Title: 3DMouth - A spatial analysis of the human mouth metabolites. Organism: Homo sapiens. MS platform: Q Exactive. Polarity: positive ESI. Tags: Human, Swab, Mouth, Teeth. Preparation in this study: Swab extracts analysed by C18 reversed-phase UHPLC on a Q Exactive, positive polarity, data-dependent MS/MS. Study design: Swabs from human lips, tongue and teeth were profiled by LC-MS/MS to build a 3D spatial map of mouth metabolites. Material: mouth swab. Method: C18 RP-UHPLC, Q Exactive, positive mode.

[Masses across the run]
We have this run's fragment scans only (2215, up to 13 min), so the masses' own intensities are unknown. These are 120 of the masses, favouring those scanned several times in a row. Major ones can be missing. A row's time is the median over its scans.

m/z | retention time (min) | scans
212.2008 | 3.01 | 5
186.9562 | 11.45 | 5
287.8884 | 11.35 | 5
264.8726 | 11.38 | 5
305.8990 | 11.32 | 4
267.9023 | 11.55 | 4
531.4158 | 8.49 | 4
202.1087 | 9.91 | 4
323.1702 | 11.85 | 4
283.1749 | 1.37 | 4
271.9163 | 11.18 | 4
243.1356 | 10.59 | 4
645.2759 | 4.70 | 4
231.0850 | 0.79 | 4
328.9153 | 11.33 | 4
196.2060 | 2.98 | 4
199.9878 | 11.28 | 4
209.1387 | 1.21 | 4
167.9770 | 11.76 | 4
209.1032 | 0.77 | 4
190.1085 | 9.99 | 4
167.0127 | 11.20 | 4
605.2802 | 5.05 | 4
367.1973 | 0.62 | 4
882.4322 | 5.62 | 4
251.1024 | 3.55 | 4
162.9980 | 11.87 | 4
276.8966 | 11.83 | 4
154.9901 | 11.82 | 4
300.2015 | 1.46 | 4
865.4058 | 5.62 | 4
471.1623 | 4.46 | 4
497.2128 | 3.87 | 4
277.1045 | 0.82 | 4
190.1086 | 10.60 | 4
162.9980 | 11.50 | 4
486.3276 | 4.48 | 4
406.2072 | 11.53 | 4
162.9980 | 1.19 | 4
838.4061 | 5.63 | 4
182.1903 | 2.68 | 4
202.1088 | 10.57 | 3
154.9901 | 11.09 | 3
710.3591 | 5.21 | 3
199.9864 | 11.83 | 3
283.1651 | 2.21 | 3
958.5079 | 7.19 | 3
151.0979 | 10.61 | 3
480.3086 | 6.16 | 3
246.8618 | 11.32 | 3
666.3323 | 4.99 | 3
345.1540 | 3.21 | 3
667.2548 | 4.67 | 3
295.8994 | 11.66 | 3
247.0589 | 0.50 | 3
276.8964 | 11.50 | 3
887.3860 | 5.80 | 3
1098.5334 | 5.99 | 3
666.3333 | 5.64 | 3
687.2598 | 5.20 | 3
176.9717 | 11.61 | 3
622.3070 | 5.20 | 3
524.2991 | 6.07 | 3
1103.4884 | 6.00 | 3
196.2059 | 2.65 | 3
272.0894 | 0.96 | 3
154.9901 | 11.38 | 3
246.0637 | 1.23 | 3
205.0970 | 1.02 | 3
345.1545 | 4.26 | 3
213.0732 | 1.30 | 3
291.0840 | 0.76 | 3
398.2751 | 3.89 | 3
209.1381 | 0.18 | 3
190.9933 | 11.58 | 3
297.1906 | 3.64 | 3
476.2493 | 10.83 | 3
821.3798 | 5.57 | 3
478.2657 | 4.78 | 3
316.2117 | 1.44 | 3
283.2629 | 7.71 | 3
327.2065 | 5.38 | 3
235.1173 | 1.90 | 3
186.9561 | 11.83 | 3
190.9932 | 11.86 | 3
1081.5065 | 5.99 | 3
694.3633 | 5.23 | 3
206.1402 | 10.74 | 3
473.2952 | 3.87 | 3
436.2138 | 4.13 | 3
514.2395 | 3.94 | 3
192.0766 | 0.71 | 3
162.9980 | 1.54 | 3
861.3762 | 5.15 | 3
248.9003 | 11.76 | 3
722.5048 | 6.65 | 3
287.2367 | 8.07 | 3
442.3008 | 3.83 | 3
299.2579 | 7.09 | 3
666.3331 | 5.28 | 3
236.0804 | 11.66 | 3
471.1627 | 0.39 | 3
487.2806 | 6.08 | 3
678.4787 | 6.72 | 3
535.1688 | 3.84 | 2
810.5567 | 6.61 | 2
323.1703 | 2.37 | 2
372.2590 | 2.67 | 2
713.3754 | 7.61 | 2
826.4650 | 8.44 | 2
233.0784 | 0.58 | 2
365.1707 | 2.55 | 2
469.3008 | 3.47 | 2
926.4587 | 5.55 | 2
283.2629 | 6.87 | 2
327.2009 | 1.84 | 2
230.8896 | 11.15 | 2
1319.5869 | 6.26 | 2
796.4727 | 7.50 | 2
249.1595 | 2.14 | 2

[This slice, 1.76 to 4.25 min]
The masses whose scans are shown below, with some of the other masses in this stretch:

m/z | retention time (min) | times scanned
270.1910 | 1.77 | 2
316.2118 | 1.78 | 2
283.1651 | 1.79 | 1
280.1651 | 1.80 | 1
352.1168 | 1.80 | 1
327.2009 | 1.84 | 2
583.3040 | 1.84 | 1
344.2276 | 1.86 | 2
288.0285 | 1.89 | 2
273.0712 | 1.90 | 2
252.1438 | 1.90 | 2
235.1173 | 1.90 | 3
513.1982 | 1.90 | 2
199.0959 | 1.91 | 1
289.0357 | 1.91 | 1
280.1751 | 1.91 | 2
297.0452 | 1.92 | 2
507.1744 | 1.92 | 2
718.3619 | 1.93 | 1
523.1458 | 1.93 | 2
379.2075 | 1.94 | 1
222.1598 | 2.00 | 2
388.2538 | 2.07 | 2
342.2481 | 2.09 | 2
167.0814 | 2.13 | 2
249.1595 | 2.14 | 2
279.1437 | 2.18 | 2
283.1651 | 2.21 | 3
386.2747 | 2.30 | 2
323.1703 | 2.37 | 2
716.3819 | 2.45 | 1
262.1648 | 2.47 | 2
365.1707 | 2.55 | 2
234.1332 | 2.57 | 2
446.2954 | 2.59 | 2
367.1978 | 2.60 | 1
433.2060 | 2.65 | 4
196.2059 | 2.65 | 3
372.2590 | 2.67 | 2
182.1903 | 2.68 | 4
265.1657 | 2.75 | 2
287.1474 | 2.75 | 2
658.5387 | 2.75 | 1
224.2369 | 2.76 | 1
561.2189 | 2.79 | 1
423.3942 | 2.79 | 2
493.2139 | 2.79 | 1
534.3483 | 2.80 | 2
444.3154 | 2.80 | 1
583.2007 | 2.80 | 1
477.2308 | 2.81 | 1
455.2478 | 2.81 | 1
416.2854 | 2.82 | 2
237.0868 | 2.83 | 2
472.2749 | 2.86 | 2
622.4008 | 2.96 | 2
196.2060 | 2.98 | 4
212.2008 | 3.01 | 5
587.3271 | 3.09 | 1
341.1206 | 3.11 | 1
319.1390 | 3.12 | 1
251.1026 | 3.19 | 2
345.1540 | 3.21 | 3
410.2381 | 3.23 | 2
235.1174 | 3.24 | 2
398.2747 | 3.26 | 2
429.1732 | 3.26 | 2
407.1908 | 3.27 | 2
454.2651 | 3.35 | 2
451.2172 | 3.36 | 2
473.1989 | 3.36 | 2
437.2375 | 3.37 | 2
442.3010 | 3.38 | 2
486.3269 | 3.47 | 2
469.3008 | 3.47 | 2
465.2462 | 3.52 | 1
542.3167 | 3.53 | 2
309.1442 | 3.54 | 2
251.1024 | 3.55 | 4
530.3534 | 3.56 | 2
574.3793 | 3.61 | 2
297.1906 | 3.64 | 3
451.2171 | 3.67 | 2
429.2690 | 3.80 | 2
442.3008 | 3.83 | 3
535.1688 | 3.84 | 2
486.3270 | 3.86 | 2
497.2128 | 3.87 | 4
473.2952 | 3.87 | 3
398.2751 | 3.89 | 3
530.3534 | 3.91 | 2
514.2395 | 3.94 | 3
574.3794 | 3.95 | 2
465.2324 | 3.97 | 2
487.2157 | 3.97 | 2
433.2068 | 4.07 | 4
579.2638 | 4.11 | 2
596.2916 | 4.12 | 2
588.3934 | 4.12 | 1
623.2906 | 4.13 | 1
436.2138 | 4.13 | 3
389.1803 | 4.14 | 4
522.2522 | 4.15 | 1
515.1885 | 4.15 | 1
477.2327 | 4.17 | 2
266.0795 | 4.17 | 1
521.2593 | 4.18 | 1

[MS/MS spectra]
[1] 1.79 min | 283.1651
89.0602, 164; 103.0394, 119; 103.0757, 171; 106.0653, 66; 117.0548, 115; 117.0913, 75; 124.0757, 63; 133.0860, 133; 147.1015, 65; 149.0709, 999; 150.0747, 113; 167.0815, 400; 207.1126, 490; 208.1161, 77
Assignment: Tentative composition C14H23N2O4+. (p = 0.53).
Fragment ions:
207.1126 = C11H15N2O2+ (C3H8O2 lost)
167.0815 = C8H11N2O2+
149.0709 = C8H9N2O+
147.1015 = C7H15O3+
124.0757 = C7H10NO+
117.0913 = C6H13O2+
117.0548 = C5H9O3+
106.0653 = C7H8N+
103.0757 = C5H11O2+
103.0394 = C4H7O3+

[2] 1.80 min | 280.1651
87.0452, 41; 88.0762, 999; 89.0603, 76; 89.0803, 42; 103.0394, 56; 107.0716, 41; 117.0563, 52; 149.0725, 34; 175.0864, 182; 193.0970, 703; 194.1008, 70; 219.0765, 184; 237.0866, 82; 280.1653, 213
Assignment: Tentative composition C14H22N3O3+. (p = 0.52).
Fragment ions:
280.1653 = C14H22N3O3+ precursor
193.0970 = C10H13N2O2+ (C4H9NO lost)
175.0864 = C10H11N2O+
103.0394 = C4H7O3+
88.0762 = C4H10NO+
87.0452 = C4H7O2+

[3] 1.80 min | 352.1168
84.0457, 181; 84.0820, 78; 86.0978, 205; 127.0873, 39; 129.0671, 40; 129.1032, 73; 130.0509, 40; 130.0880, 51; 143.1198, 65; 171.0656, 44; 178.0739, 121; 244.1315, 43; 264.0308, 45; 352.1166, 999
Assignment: Fragments with one fitting formula: 130.0509 C5H8NO3+, 129.1032 C6H13N2O+, 127.0873 C6H11N2O+.

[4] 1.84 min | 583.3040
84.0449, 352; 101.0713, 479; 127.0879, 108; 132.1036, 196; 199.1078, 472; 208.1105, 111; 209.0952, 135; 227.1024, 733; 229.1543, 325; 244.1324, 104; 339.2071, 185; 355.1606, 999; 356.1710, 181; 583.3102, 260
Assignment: Fragments with one fitting formula: 101.0713 C4H9N2O+, 84.0449 C4H6NO+.

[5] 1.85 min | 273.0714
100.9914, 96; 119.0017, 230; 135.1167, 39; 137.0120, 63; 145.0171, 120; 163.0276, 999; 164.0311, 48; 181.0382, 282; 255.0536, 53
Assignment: Reads as calcium adduct ion (CaC8H17N4O2S+). (p = 0.55)

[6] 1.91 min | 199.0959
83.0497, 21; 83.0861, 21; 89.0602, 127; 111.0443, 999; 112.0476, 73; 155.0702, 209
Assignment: Tentative composition C10H15O4+. (p = 0.69).
Fragment ions:
111.0443 = C6H7O2+ (C4H8O2 lost)
89.0602 = C4H9O2+

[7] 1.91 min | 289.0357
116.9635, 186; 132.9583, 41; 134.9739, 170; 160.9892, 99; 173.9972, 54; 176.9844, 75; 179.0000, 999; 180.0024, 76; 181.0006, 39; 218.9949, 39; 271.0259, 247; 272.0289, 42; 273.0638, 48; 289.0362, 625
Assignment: Reads as metal adduct ion. (p = 0.61)

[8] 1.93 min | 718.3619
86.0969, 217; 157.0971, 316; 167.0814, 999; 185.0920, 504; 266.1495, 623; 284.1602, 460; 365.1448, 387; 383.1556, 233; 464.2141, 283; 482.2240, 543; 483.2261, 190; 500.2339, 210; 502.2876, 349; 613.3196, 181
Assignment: Ion C30H52N7O13+, likely [M+H]+ of C30H51N7O13; structure open. (p = 0.74).
Fragment ions:
613.3196 = C27H45N6O10+
284.1602 = C13H22N3O4+
185.0920 = C8H13N2O3+
167.0814 = C8H11N2O2+
157.0971 = C7H13N2O2+
86.0969 = C5H12N+

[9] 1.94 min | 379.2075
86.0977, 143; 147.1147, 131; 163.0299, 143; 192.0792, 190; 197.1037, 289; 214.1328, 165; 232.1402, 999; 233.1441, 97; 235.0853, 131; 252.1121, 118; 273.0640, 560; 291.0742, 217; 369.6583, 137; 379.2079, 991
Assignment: Tentative composition C17H27N6O4+. This scan alone may not settle the call. (p = 0.60).
Fragment ions:
379.2079 = C17H27N6O4+ precursor
252.1121 = C12H16N2O4+•
235.0853 = C12H13NO4+•
232.1402 = C8H18N5O3+
197.1037 = C8H13N4O2+
192.0792 = C11H12O3+•
Chance of each structure for C17H26N6O4 [M+H]+:
Gly-Arg-Phe, NCC(=O)NC(CCCN=C(N)N)C(=O)NC(Cc1ccccc1)C(=O)O, p=0.38
something else, p=0.62

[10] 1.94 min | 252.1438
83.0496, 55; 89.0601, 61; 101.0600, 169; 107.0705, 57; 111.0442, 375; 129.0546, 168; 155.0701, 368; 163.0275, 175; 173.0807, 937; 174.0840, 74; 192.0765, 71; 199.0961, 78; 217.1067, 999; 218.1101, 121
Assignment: [M+NH4]+ of C10H18O6; a weak lead is 6-[2-(2-hydroxyethoxy)ethoxy]-6-oxohexanoic acid, O=C(O)CCCCC(=O)OCCOCCO or something close to it. (p = 0.52).
Fragment ions:
217.1067 = C10H17O5+ (H2O + NH3 lost)
199.0961 = C10H15O4+ (2 H2O + NH3 lost)
173.0807 = C8H13O4+
129.0546 = C6H9O3+
111.0442 = C6H7O2+
107.0705 = C4H11O3+
101.0600 = C5H9O2+
89.0601 = C4H9O2+
83.0496 = C5H7O+
Chance of each structure for C10H18O6 [M+NH4]+:
6-[2-(2-hydroxyethoxy)ethoxy]-6-oxohexanoic acid, O=C(O)CCCCC(=O)OCCOCCO, p=0.41
bis(2-hydroxyethyl) hexanedioate, O=C(CCCCC(=O)OCCO)OCCO, p=0.22
bis(2-hydroxyethyl) 3-methylpentanedioate, CC(CC(=O)OCCO)CC(=O)OCCO, p=0.04
something else, p=0.33

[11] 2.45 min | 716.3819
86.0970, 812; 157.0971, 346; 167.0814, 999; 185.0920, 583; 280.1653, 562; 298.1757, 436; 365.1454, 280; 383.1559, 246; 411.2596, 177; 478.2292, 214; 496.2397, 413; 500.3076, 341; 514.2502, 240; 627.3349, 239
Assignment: Ion C31H54N7O12+, likely [M+H]+ of C31H53N7O12; structure open. (p = 0.95). Class: Polypeptides.
Fragment ions:
627.3349 = C28H47N6O10+ (C3H7NO2 lost)
280.1653 = C14H22N3O3+
185.0920 = C8H13N2O3+
167.0814 = C8H11N2O2+
157.0971 = C7H13N2O2+
86.0970 = C5H12N+

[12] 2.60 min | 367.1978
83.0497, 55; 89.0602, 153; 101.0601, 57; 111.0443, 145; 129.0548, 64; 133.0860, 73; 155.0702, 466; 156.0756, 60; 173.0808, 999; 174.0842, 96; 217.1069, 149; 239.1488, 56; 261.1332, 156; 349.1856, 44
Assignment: Ion C16H31O9+, likely [M+H]+ of C16H30O9; structure open. (p = 0.99).
Fragment ions:
349.1856 = C16H29O8+ (H2O lost)
261.1332 = C12H21O6+
239.1488 = C10H23O6+
217.1069 = C10H17O5+
173.0808 = C8H13O4+
129.0548 = C6H9O3+
111.0443 = C6H7O2+
101.0601 = C5H9O2+
89.0602 = C4H9O2+
83.0497 = C5H7O+
Chance of each structure for C16H30O9 [M+H]+:
O=C(O)CCCCC(=O)OCCOCCOCCOCCOCCO, p=0.16
O=C(CCCCC(=O)OCCOCCOCCO)OCCOCCO (in silico), p=0.06
something else, p=0.78

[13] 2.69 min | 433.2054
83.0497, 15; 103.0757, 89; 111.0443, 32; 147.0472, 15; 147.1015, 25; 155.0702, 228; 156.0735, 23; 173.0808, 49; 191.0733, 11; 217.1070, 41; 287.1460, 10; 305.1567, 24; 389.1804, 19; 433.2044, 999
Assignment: Ion C18H34NaO10+, likely [M+Na]+ of C18H34O10; structure open. This ion alone may not settle the call. (p = 0.91).
Fragment ions:
433.2044 = C18H34NaO10+ precursor
305.1567 = C12H26NaO7+
287.1460 = C12H24NaO6+
217.1070 = C10H17O5+
173.0808 = C8H13O4+
147.1015 = C7H15O3+
111.0443 = C6H7O2+
103.0757 = C5H11O2+
83.0497 = C5H7O+

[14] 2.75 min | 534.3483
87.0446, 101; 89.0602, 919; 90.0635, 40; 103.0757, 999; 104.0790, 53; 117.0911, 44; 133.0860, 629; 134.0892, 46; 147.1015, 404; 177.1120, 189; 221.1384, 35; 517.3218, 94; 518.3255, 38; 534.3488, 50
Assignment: [M+NH4]+ of C23H48O12, probably COCCOCCOCCOCCOCCOCCOCCOCCOCCOCCOCCO. (p = 0.77). Class: Organooxygen compounds.
Fragment ions:
534.3488 = C23H52NO12+ precursor
517.3218 = C23H49O12+ (NH3 lost)
177.1120 = C8H17O4+
147.1015 = C7H15O3+ (*CCOCCOCCOC)
117.0911 = C6H13O2+
103.0757 = C5H11O2+ (*CCOCCOC)
89.0602 = C4H9O2+
87.0446 = C4H7O2+
Chance of each structure for C23H48O12 [M+NH4]+:
COCCOCCOCCOCCOCCOCCOCCOCCOCCOCCOCCO, p=0.77
something else, p=0.23

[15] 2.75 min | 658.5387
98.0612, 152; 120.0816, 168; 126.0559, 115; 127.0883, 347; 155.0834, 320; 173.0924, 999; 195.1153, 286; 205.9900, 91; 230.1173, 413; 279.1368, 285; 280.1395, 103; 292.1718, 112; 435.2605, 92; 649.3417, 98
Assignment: Fragments with one fitting formula: 173.0924 C7H13N2O3+, 126.0559 C6H8NO2+, 120.0816 C8H10N+.

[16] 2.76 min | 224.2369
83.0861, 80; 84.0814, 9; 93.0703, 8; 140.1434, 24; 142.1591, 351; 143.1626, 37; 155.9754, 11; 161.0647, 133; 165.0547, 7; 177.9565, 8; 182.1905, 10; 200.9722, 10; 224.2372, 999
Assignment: Ion C15H30N+, likely [M+H]+ of C15H29N; structure open. (p = 0.80). Class: Organonitrogen compounds.
Fragment ions:
224.2372 = C15H30N+ precursor
142.1591 = C9H20N+ (C6H10 lost)
140.1434 = C9H18N+ (C6H12 lost)
83.0861 = C6H11+

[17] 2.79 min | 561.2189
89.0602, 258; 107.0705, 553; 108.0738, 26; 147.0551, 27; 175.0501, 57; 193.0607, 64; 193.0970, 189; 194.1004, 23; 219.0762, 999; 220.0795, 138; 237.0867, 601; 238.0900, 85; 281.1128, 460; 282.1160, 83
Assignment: Fragments with one fitting formula: 107.0705 C4H11O3+, 89.0602 C4H9O2+.

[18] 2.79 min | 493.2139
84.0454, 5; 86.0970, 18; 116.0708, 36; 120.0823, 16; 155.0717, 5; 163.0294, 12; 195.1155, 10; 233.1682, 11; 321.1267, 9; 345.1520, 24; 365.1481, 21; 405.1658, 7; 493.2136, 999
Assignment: Fragments with one fitting formula: 116.0708 C5H10NO2+, 86.0970 C5H12N+, 84.0454 C4H6NO+.

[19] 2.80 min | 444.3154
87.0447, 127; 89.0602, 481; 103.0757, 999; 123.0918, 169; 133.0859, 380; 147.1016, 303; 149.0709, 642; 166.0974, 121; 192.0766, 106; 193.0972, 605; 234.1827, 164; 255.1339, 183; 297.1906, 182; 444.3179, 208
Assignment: Tentative composition C20H46NO9+. (p = 0.65).
Fragment ions:
444.3179 = C20H46NO9+ precursor
297.1906 = C13H29O7+
147.1016 = C7H15O3+
103.0757 = C5H11O2+
89.0602 = C4H9O2+
87.0447 = C4H7O2+

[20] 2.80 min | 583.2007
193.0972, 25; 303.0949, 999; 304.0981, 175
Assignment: Formula candidates: C22H35N2O16+ 0.11.

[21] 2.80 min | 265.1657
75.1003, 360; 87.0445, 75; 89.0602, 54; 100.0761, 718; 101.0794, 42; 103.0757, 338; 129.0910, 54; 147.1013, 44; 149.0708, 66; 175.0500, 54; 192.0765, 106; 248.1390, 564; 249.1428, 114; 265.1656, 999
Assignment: Ion C13H21N4O2+, likely [M+H]+ of C13H20N4O2; structure open. (p = 0.89).
Fragment ions:
265.1656 = C13H21N4O2+ precursor
248.1390 = C13H18N3O2+ (NH3 lost)
192.0765 = C9H10N3O2+ (C4H11N lost)
149.0708 = C8H9N2O+
129.0910 = C7H13O2+
103.0757 = C5H11O2+
100.0761 = C5H10NO+
87.0445 = C4H7O2+

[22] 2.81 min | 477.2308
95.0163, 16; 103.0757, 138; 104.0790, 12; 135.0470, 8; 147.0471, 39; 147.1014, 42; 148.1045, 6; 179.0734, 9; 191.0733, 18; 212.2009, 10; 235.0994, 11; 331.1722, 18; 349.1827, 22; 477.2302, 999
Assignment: [M+Na]+ of C20H38O11; a weak lead is O=C(O)CCCCC(=O)OCCOCCOCCOCCOCCOCCOCCO or something close to it. This ion alone may not settle the call. (p = 0.51).
Fragment ions:
477.2302 = C20H38NaO11+ precursor
349.1827 = C14H30NaO8+
331.1722 = C14H28NaO7+
147.1014 = C7H15O3+
103.0757 = C5H11O2+

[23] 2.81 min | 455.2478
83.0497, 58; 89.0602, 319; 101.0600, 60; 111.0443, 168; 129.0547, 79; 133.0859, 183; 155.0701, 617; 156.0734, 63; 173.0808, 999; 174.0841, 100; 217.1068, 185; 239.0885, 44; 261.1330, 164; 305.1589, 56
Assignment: Elutes with scan 22, and together they fit one molecule, C20H38O11, as [M+Na]+ there and [M+H]+ here. That would make the ion C20H39O11+.
Fragment ions:
305.1589 = C14H25O7+
261.1330 = C12H21O6+
217.1068 = C10H17O5+
173.0808 = C8H13O4+
129.0547 = C6H9O3+
111.0443 = C6H7O2+
101.0600 = C5H9O2+
89.0602 = C4H9O2+
83.0497 = C5H7O+
Chance of each structure for C20H38O11 [M+H]+:
O=C(O)CCCCC(=O)OCCOCCOCCOCCOCCOCCOCCO, p=0.43
something else, p=0.57

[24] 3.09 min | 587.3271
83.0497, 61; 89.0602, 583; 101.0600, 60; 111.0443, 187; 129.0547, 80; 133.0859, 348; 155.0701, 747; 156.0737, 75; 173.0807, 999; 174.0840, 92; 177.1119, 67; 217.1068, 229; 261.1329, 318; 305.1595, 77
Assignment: Ion formula C26H51O14+; adduct and structure open. (p = 0.99).
Fragment ions:
305.1595 = C14H25O7+
261.1329 = C12H21O6+
217.1068 = C10H17O5+
177.1119 = C8H17O4+
173.0807 = C8H13O4+
129.0547 = C6H9O3+
111.0443 = C6H7O2+
101.0600 = C5H9O2+
89.0602 = C4H9O2+
83.0497 = C5H7O+

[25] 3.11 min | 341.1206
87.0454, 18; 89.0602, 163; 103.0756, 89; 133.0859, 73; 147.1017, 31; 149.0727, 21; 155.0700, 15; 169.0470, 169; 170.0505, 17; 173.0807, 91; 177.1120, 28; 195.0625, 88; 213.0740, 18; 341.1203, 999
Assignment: [M+Na]+ of C14H22O8; a weak lead is 6-[2-(5-carboxypentanoyloxy)ethoxy]-6-oxohexanoic acid, O=C(O)CCCCC(=O)OCCOC(=O)CCCCC(=O)O or something close to it. (p = 0.51).
Fragment ions:
341.1203 = C14H22NaO8+ precursor
213.0740 = C8H14NaO5+
195.0625 = C8H12NaO4+
177.1120 = C8H17O4+
173.0807 = C8H13O4+
169.0470 = C6H10NaO4+
147.1017 = C7H15O3+
103.0756 = C5H11O2+
89.0602 = C4H9O2+
Chance of each structure for C14H22O8 [M+Na]+:
6-[2-(5-carboxypentanoyloxy)ethoxy]-6-oxohexanoic acid, O=C(O)CCCCC(=O)OCCOC(=O)CCCCC(=O)O, p=0.35
something else, p=0.65

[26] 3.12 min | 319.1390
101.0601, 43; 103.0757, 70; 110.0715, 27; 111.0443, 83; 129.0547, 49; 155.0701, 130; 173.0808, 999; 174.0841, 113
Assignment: Elutes with scan 25, and the two masses fit one molecule, C14H22O8, as [M+Na]+ there and [M+H]+ here. So this ion is probably C14H23O8+.
Fragment ions:
173.0808 = C8H13O4+
129.0547 = C6H9O3+
111.0443 = C6H7O2+
103.0757 = C5H11O2+
101.0601 = C5H9O2+

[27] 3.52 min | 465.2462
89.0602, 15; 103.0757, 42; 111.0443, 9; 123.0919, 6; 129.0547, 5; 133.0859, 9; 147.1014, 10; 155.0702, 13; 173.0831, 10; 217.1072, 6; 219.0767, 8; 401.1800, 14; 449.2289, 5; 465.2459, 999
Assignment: Ion C20H42KO9+, likely [M+K]+ of C20H42O9; structure open. (p = 0.92). Class: Organooxygen compounds. This ion alone may not settle the call.
Fragment ions:
465.2459 = C20H42KO9+ precursor
217.1072 = C10H17O5+
147.1014 = C7H15O3+
129.0547 = C6H9O3+
111.0443 = C6H7O2+
103.0757 = C5H11O2+
89.0602 = C4H9O2+

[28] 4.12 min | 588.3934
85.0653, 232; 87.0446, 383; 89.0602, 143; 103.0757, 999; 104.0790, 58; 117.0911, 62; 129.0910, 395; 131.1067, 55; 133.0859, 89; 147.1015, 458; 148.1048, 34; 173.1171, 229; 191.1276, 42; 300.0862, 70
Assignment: Ion C27H58NO12+, likely [M+NH4]+ of C27H54O12; structure open. (p = 0.88).
Fragment ions:
191.1276 = C9H19O4+
173.1171 = C9H17O3+
147.1015 = C7H15O3+
131.1067 = C7H15O2+
129.0910 = C7H13O2+
117.0911 = C6H13O2+
103.0757 = C5H11O2+
89.0602 = C4H9O2+
87.0446 = C4H7O2+
85.0653 = C5H9O+

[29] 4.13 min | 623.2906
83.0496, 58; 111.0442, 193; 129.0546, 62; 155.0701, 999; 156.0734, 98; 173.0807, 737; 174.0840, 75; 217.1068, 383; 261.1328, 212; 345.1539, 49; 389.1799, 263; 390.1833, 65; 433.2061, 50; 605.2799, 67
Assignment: Ion C28H47O15+, likely [M+H]+ of C28H46O15; structure open. (p = 0.79).
Fragment ions:
605.2799 = C28H45O14+ (H2O lost)
433.2061 = C20H33O10+
389.1799 = C18H29O9+
345.1539 = C16H25O8+
261.1328 = C12H21O6+
217.1068 = C10H17O5+
173.0807 = C8H13O4+
129.0546 = C6H9O3+
111.0442 = C6H7O2+
83.0496 = C5H7O+

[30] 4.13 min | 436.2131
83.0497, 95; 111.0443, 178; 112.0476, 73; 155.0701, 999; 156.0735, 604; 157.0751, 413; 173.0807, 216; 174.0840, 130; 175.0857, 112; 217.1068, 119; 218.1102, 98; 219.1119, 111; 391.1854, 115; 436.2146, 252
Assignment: Reads as magnesium adduct ion (MgC16H34N3O9+). (p = 0.76)

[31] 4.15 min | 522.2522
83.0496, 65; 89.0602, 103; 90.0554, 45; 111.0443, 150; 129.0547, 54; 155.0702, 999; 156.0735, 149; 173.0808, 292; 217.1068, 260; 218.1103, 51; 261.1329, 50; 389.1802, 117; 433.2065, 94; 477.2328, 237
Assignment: Tentative composition C23H40NO12+. (p = 0.72).
Fragment ions:
477.2328 = C22H37O11+ (CH3NO lost)
433.2065 = C20H33O10+ (C3H7NO2 lost)
389.1802 = C18H29O9+
261.1329 = C12H21O6+
217.1068 = C10H17O5+
173.0808 = C8H13O4+
129.0547 = C6H9O3+
111.0443 = C6H7O2+
89.0602 = C4H9O2+
83.0496 = C5H7O+

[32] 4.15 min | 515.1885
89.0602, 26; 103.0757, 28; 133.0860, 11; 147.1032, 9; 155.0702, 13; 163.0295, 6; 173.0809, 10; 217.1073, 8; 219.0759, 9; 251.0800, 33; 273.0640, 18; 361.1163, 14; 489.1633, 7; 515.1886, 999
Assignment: Ion C22H36KO11+, likely [M+K]+ of C22H36O11; structure open. This ion alone may not settle the call. (p = 0.87).
Fragment ions:
515.1886 = C22H36KO11+ precursor
217.1073 = C10H17O5+
173.0809 = C8H13O4+
103.0757 = C5H11O2+
89.0602 = C4H9O2+

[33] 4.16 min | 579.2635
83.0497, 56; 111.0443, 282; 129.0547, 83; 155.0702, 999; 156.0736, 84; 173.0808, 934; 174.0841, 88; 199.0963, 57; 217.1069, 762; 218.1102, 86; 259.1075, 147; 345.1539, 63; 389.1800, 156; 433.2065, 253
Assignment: Ion C26H43O14+, likely [M+H]+ of C26H42O14; structure open. (p = 0.71).
Fragment ions:
433.2065 = C20H33O10+
389.1800 = C18H29O9+
345.1539 = C16H25O8+
217.1069 = C10H17O5+
199.0963 = C10H15O4+
173.0808 = C8H13O4+
129.0547 = C6H9O3+
111.0443 = C6H7O2+
83.0497 = C5H7O+
Chance of each structure for C26H42O14 [M+H]+:
O=C(O)CCCCC(=O)OCCOCCOC(=O)CCCCC(=O)OCCOCCOC(=O)CCCCC(=O)O (in silico), p=0.18
something else, p=0.82

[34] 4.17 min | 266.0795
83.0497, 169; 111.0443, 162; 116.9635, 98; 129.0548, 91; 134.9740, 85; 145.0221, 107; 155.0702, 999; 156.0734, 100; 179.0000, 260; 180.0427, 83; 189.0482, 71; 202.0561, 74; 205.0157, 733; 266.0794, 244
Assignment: Fragments with one fitting formula: 83.0497 C5H7O+.

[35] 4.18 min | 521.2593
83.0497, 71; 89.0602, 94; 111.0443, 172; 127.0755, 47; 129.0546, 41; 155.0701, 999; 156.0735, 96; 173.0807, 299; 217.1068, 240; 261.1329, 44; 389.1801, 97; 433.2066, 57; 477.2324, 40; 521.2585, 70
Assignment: Ion C24H41O12+, likely [M+H]+ of C24H40O12; structure open. (p = 0.77). Class: Carboxylic acids and derivatives.
Fragment ions:
521.2585 = C24H41O12+ precursor
433.2066 = C20H33O10+ (C4H8O2 lost)
389.1801 = C18H29O9+
261.1329 = C12H21O6+
217.1068 = C10H17O5+
173.0807 = C8H13O4+
129.0546 = C6H9O3+
127.0755 = C7H11O2+
111.0443 = C6H7O2+
89.0602 = C4H9O2+
83.0497 = C5H7O+

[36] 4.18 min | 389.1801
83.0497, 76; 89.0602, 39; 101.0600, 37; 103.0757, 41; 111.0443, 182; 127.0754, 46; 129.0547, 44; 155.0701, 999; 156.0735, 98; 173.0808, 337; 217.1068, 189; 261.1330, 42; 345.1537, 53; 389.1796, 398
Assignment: Tentative composition C18H29O9+. May be an in-source fragment. (p = 0.85).
Fragment ions:
389.1796 = C18H29O9+ precursor
345.1537 = C16H25O8+ (C2H4O lost)
261.1330 = C12H21O6+
217.1068 = C10H17O5+
173.0808 = C8H13O4+
129.0547 = C6H9O3+
127.0754 = C7H11O2+
111.0443 = C6H7O2+
103.0757 = C5H11O2+
83.0497 = C5H7O+

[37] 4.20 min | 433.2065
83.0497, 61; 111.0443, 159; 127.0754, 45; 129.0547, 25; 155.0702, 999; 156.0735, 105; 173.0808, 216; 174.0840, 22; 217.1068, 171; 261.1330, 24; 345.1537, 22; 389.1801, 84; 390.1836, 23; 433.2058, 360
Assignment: [M+H]+ of C20H32O10; best candidate, uncertain: 1,4,7,14,17,20-hexaoxacyclohexacosane-8,13,21,26-tetrone, O=C1CCCCC(=O)OCCOCCOC(=O)CCCCC(=O)OCCOCCO1. (p = 0.67). Class: Carboxylic acids and derivatives.
Fragment ions:
433.2058 = C20H33O10+ precursor
389.1801 = C18H29O9+ (C2H4O lost)
217.1068 = C10H17O5+
173.0808 = C8H13O4+
127.0754 = C7H11O2+
111.0443 = C6H7O2+
83.0497 = C5H7O+
Chance of each structure for C20H32O10 [M+H]+:
1,4,7,14,17,20-hexaoxacyclohexacosane-8,13,21,26-tetrone, O=C1CCCCC(=O)OCCOCCOC(=O)CCCCC(=O)OCCOCCO1, p=0.67
something else, p=0.33

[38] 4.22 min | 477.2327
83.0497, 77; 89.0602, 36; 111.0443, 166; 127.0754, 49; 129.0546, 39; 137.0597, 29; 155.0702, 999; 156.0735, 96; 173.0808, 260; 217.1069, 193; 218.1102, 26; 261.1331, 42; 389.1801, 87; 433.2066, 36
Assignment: Elutes with scan 32, and the two masses fit one molecule, C22H36O11, as [M+K]+ there and [M+H]+ here. So this ion is probably C22H37O11+.
Fragment ions:
389.1801 = C18H29O9+ (C4H8O2 lost)
261.1331 = C12H21O6+
217.1069 = C10H17O5+
173.0808 = C8H13O4+
127.0754 = C7H11O2+
111.0443 = C6H7O2+
83.0497 = C5H7O+
Chance of each structure for C22H36O11 [M+H]+:
O=C1CCCCC(=O)OCCOCCOC(=O)CCCCC(=O)OCCOCCOCCO1 (in silico), p=0.20
something else, p=0.80

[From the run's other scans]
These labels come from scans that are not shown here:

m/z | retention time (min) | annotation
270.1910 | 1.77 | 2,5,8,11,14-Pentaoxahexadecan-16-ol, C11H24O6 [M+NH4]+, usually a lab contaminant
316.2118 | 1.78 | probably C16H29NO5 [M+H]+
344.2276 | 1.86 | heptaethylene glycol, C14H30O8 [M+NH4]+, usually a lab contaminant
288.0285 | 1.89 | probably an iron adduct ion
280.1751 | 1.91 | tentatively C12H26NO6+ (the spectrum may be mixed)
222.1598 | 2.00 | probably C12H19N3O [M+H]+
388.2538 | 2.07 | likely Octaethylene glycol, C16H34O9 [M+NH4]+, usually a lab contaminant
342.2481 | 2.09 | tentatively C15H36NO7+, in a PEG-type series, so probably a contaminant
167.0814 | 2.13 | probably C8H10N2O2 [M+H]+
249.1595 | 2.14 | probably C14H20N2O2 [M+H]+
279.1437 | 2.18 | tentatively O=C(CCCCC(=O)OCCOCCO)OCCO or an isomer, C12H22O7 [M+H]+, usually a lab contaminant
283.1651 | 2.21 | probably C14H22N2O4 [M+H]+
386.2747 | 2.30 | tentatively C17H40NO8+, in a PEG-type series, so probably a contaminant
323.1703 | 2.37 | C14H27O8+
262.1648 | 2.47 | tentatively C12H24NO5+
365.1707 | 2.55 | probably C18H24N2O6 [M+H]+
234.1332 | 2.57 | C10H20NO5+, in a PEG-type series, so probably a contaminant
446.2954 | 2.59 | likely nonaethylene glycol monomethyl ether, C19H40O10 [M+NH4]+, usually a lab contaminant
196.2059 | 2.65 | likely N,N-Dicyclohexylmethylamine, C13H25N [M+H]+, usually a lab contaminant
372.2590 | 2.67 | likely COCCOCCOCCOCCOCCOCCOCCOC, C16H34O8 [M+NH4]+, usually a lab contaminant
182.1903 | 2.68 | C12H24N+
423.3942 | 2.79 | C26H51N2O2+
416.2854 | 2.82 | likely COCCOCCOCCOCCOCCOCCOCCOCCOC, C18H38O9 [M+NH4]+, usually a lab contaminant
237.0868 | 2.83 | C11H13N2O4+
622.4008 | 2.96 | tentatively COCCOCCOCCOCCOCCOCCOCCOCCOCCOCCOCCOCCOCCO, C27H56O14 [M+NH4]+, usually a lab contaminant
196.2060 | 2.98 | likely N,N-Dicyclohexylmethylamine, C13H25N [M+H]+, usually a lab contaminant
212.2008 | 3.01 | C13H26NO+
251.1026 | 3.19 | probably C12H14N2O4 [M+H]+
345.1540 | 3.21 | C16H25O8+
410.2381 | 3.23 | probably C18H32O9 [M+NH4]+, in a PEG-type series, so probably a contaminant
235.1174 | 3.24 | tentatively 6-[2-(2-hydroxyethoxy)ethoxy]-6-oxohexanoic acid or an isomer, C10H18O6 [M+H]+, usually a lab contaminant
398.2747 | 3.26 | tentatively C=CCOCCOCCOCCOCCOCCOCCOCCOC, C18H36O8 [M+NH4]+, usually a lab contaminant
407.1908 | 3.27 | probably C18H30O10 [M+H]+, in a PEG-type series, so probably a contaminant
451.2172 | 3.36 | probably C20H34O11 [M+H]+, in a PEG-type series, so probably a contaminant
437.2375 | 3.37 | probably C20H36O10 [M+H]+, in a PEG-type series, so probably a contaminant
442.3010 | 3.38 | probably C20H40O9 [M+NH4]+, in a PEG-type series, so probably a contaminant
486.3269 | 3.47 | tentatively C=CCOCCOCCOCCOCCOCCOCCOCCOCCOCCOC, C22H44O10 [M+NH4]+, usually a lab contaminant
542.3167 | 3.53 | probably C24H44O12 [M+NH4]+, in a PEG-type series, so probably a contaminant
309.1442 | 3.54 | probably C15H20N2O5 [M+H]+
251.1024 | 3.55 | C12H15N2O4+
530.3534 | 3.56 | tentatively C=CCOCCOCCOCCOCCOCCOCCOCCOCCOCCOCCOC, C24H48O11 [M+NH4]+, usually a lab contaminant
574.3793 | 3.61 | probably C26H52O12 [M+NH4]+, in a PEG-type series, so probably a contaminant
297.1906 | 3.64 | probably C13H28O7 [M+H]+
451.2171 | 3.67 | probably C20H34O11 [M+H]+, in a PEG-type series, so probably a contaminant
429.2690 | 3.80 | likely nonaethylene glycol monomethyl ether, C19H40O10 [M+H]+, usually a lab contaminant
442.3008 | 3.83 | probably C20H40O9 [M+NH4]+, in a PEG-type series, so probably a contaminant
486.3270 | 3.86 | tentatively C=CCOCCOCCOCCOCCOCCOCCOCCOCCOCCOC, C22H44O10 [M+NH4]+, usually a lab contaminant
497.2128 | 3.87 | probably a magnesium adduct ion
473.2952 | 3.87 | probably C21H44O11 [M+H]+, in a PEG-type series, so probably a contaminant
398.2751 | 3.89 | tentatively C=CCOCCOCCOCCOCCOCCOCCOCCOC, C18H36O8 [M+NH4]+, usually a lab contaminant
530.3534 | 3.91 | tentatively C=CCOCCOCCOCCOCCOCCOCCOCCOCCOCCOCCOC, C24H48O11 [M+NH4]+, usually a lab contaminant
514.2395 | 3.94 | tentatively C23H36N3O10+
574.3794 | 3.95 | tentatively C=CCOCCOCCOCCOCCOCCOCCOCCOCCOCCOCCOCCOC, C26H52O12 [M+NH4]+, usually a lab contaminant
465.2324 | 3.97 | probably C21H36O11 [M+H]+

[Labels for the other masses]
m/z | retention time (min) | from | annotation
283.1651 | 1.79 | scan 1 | tentatively C14H23N2O4+
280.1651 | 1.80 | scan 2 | tentatively C14H22N3O3+
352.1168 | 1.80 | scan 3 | unlabelled
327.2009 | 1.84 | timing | probably [M+H]+ of the molecule that gives 344.2276 (heptaethylene glycol), usually a lab contaminant
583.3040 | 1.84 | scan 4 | unlabelled
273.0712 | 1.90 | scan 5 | probably a calcium adduct ion
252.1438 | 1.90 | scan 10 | tentatively 6-[2-(2-hydroxyethoxy)ethoxy]-6-oxohexanoic acid or an isomer, C10H18O6 [M+NH4]+, usually a lab contaminant
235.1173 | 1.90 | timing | probably [M+H]+ of the molecule that gives 252.1438 (C10H18O6), usually a lab contaminant
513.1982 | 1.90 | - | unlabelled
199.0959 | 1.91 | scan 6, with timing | probably [M+H-2H2O]+ of the molecule that gives 252.1438 (C10H18O6), usually a lab contaminant
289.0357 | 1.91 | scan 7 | probably a metal adduct ion
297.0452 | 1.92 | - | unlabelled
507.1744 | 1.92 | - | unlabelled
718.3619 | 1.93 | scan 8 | probably C30H51N7O13 [M+H]+
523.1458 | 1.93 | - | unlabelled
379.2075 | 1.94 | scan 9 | tentatively C17H27N6O4+
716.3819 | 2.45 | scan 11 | probably C31H53N7O12 [M+H]+
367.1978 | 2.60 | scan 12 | probably C16H30O9 [M+H]+
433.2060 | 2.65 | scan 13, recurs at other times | probably C18H34O10 [M+Na]+ (perhaps background, or a peak's tail)
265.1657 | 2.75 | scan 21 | probably C13H20N4O2 [M+H]+
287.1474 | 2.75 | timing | probably [M+Na]+ of the molecule that gives 265.1657 (C13H20N4O2)
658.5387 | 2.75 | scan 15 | unlabelled
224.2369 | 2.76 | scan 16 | probably C15H29N [M+H]+
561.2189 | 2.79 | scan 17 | unlabelled
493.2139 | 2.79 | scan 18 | unlabelled
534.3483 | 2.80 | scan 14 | likely COCCOCCOCCOCCOCCOCCOCCOCCOCCOCCOCCO, C23H48O12 [M+NH4]+, usually a lab contaminant
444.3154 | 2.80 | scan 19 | tentatively C20H46NO9+
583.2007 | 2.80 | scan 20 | unlabelled
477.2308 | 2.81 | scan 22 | tentatively O=C(O)CCCCC(=O)OCCOCCOCCOCCOCCOCCOCCO or an isomer, C20H38O11 [M+Na]+, usually a lab contaminant
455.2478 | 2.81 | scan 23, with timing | probably [M+H]+ of the molecule that gives 477.2308 (tentatively O=C(O)CCCCC(=O)OCCOCCOCCOCCOCCOCCOCCO or an isomer), usually a lab contaminant
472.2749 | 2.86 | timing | probably [M+NH4]+ of the molecule that gives 477.2308 (tentatively O=C(O)CCCCC(=O)OCCOCCOCCOCCOCCOCCOCCO or an isomer), usually a lab contaminant
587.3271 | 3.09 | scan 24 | C26H51O14+
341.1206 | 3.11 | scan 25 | tentatively 6-[2-(5-carboxypentanoyloxy)ethoxy]-6-oxohexanoic acid or an isomer, C14H22O8 [M+Na]+, usually a lab contaminant
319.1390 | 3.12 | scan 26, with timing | probably [M+H]+ of the molecule that gives 341.1206 (C14H22O8), usually a lab contaminant
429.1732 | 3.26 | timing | probably [M+Na]+ of the molecule that gives 407.1908 (C18H30O10), in a PEG-type series, so probably a contaminant
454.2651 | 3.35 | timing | probably [M+NH4]+ of the molecule that gives 437.2375 (C20H36O10), in a PEG-type series, so probably a contaminant
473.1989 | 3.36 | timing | probably [M+Na]+ of the molecule that gives 451.2172 (C20H34O11), in a PEG-type series, so probably a contaminant
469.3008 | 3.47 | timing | probably [M+H]+ of the molecule that gives 486.3269 (tentatively C=CCOCCOCCOCCOCCOCCOCCOCCOCCOCCOC), usually a lab contaminant
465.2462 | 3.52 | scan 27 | probably C20H42O9 [M+K]+
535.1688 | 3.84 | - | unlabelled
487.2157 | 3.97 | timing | probably [M+Na]+ of the molecule that gives 465.2324 (C21H36O11)
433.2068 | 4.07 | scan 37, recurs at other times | tentatively 1,4,7,14,17,20-hexaoxacyclohexacosane-8,13,21,26-tetrone, C20H32O10 [M+H]+, usually a lab contaminant (perhaps background, or a peak's tail)
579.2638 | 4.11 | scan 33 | probably C26H42O14 [M+H]+
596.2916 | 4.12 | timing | probably [M+NH4]+ of the molecule that gives 579.2638 (C26H42O14)
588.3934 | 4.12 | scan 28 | probably C27H54O12 [M+NH4]+, in a PEG-type series, so probably a contaminant
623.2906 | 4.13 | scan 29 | probably C28H46O15 [M+H]+
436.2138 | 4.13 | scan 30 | probably a magnesium adduct ion
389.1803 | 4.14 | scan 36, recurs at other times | tentatively C18H29O9+ (perhaps background, or a peak's tail)
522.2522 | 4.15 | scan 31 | tentatively C23H40NO12+
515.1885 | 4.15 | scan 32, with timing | probably [M+K]+ of the molecule that gives 477.2327 (C22H36O11), in a PEG-type series, so probably a contaminant
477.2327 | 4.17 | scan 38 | probably C22H36O11 [M+H]+, in a PEG-type series, so probably a contaminant
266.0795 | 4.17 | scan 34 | unlabelled
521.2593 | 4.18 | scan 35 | probably C24H40O12 [M+H]+, in a PEG-type series, so probably a contaminant

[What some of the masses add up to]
- At 1.86 min, 2 masses probably come from one molecule, heptaethylene glycol (C14H30O8), usually a lab contaminant: 344.2276 [M+NH4]+ and 327.2009 [M+H]+.
- At 1.90 min, 3 masses probably come from one molecule, tentatively 6-[2-(2-hydroxyethoxy)ethoxy]-6-oxohexanoic acid or an isomer (C10H18O6), usually a lab contaminant: 252.1438 [M+NH4]+, 235.1173 [M+H]+ and 199.0959 [M+H-2H2O]+.
- At 2.75 min, 2 masses probably come from one molecule, C13H20N4O2: 265.1657 [M+H]+ and 287.1474 [M+Na]+.
- At 2.81 min, 3 masses probably come from one molecule, tentatively O=C(O)CCCCC(=O)OCCOCCOCCOCCOCCOCCOCCO or an isomer (C20H38O11), usually a lab contaminant: 477.2308 [M+Na]+, 455.2478 [M+H]+ and 472.2749 [M+NH4]+.
- At 3.11 min, 2 masses probably come from one molecule, tentatively 6-[2-(5-carboxypentanoyloxy)ethoxy]-6-oxohexanoic acid or an isomer (C14H22O8), usually a lab contaminant: 341.1206 [M+Na]+ and 319.1390 [M+H]+.
- At 3.27 min, 2 masses probably come from one molecule, C18H30O10, in a PEG-type series, so probably a contaminant: 407.1908 [M+H]+ and 429.1732 [M+Na]+.
- At 3.36 min, 2 masses probably come from one molecule, C20H34O11, in a PEG-type series, so probably a contaminant: 451.2172 [M+H]+ and 473.1989 [M+Na]+.
- At 3.37 min, 2 masses probably come from one molecule, C20H36O10, in a PEG-type series, so probably a contaminant: 437.2375 [M+H]+ and 454.2651 [M+NH4]+.
- At 3.47 min, 2 masses probably come from one molecule, tentatively C=CCOCCOCCOCCOCCOCCOCCOCCOCCOCCOC (C22H44O10), usually a lab contaminant: 486.3269 [M+NH4]+ and 469.3008 [M+H]+.
- At 3.97 min, 2 masses probably come from one molecule, C21H36O11: 465.2324 [M+H]+ and 487.2157 [M+Na]+.
- At 4.11 min, 2 masses probably come from one molecule, C26H42O14: 579.2638 [M+H]+ and 596.2916 [M+NH4]+.
- At 4.17 min, 2 masses probably come from one molecule, C22H36O11, in a PEG-type series, so probably a contaminant: 477.2327 [M+H]+ and 515.1885 [M+K]+.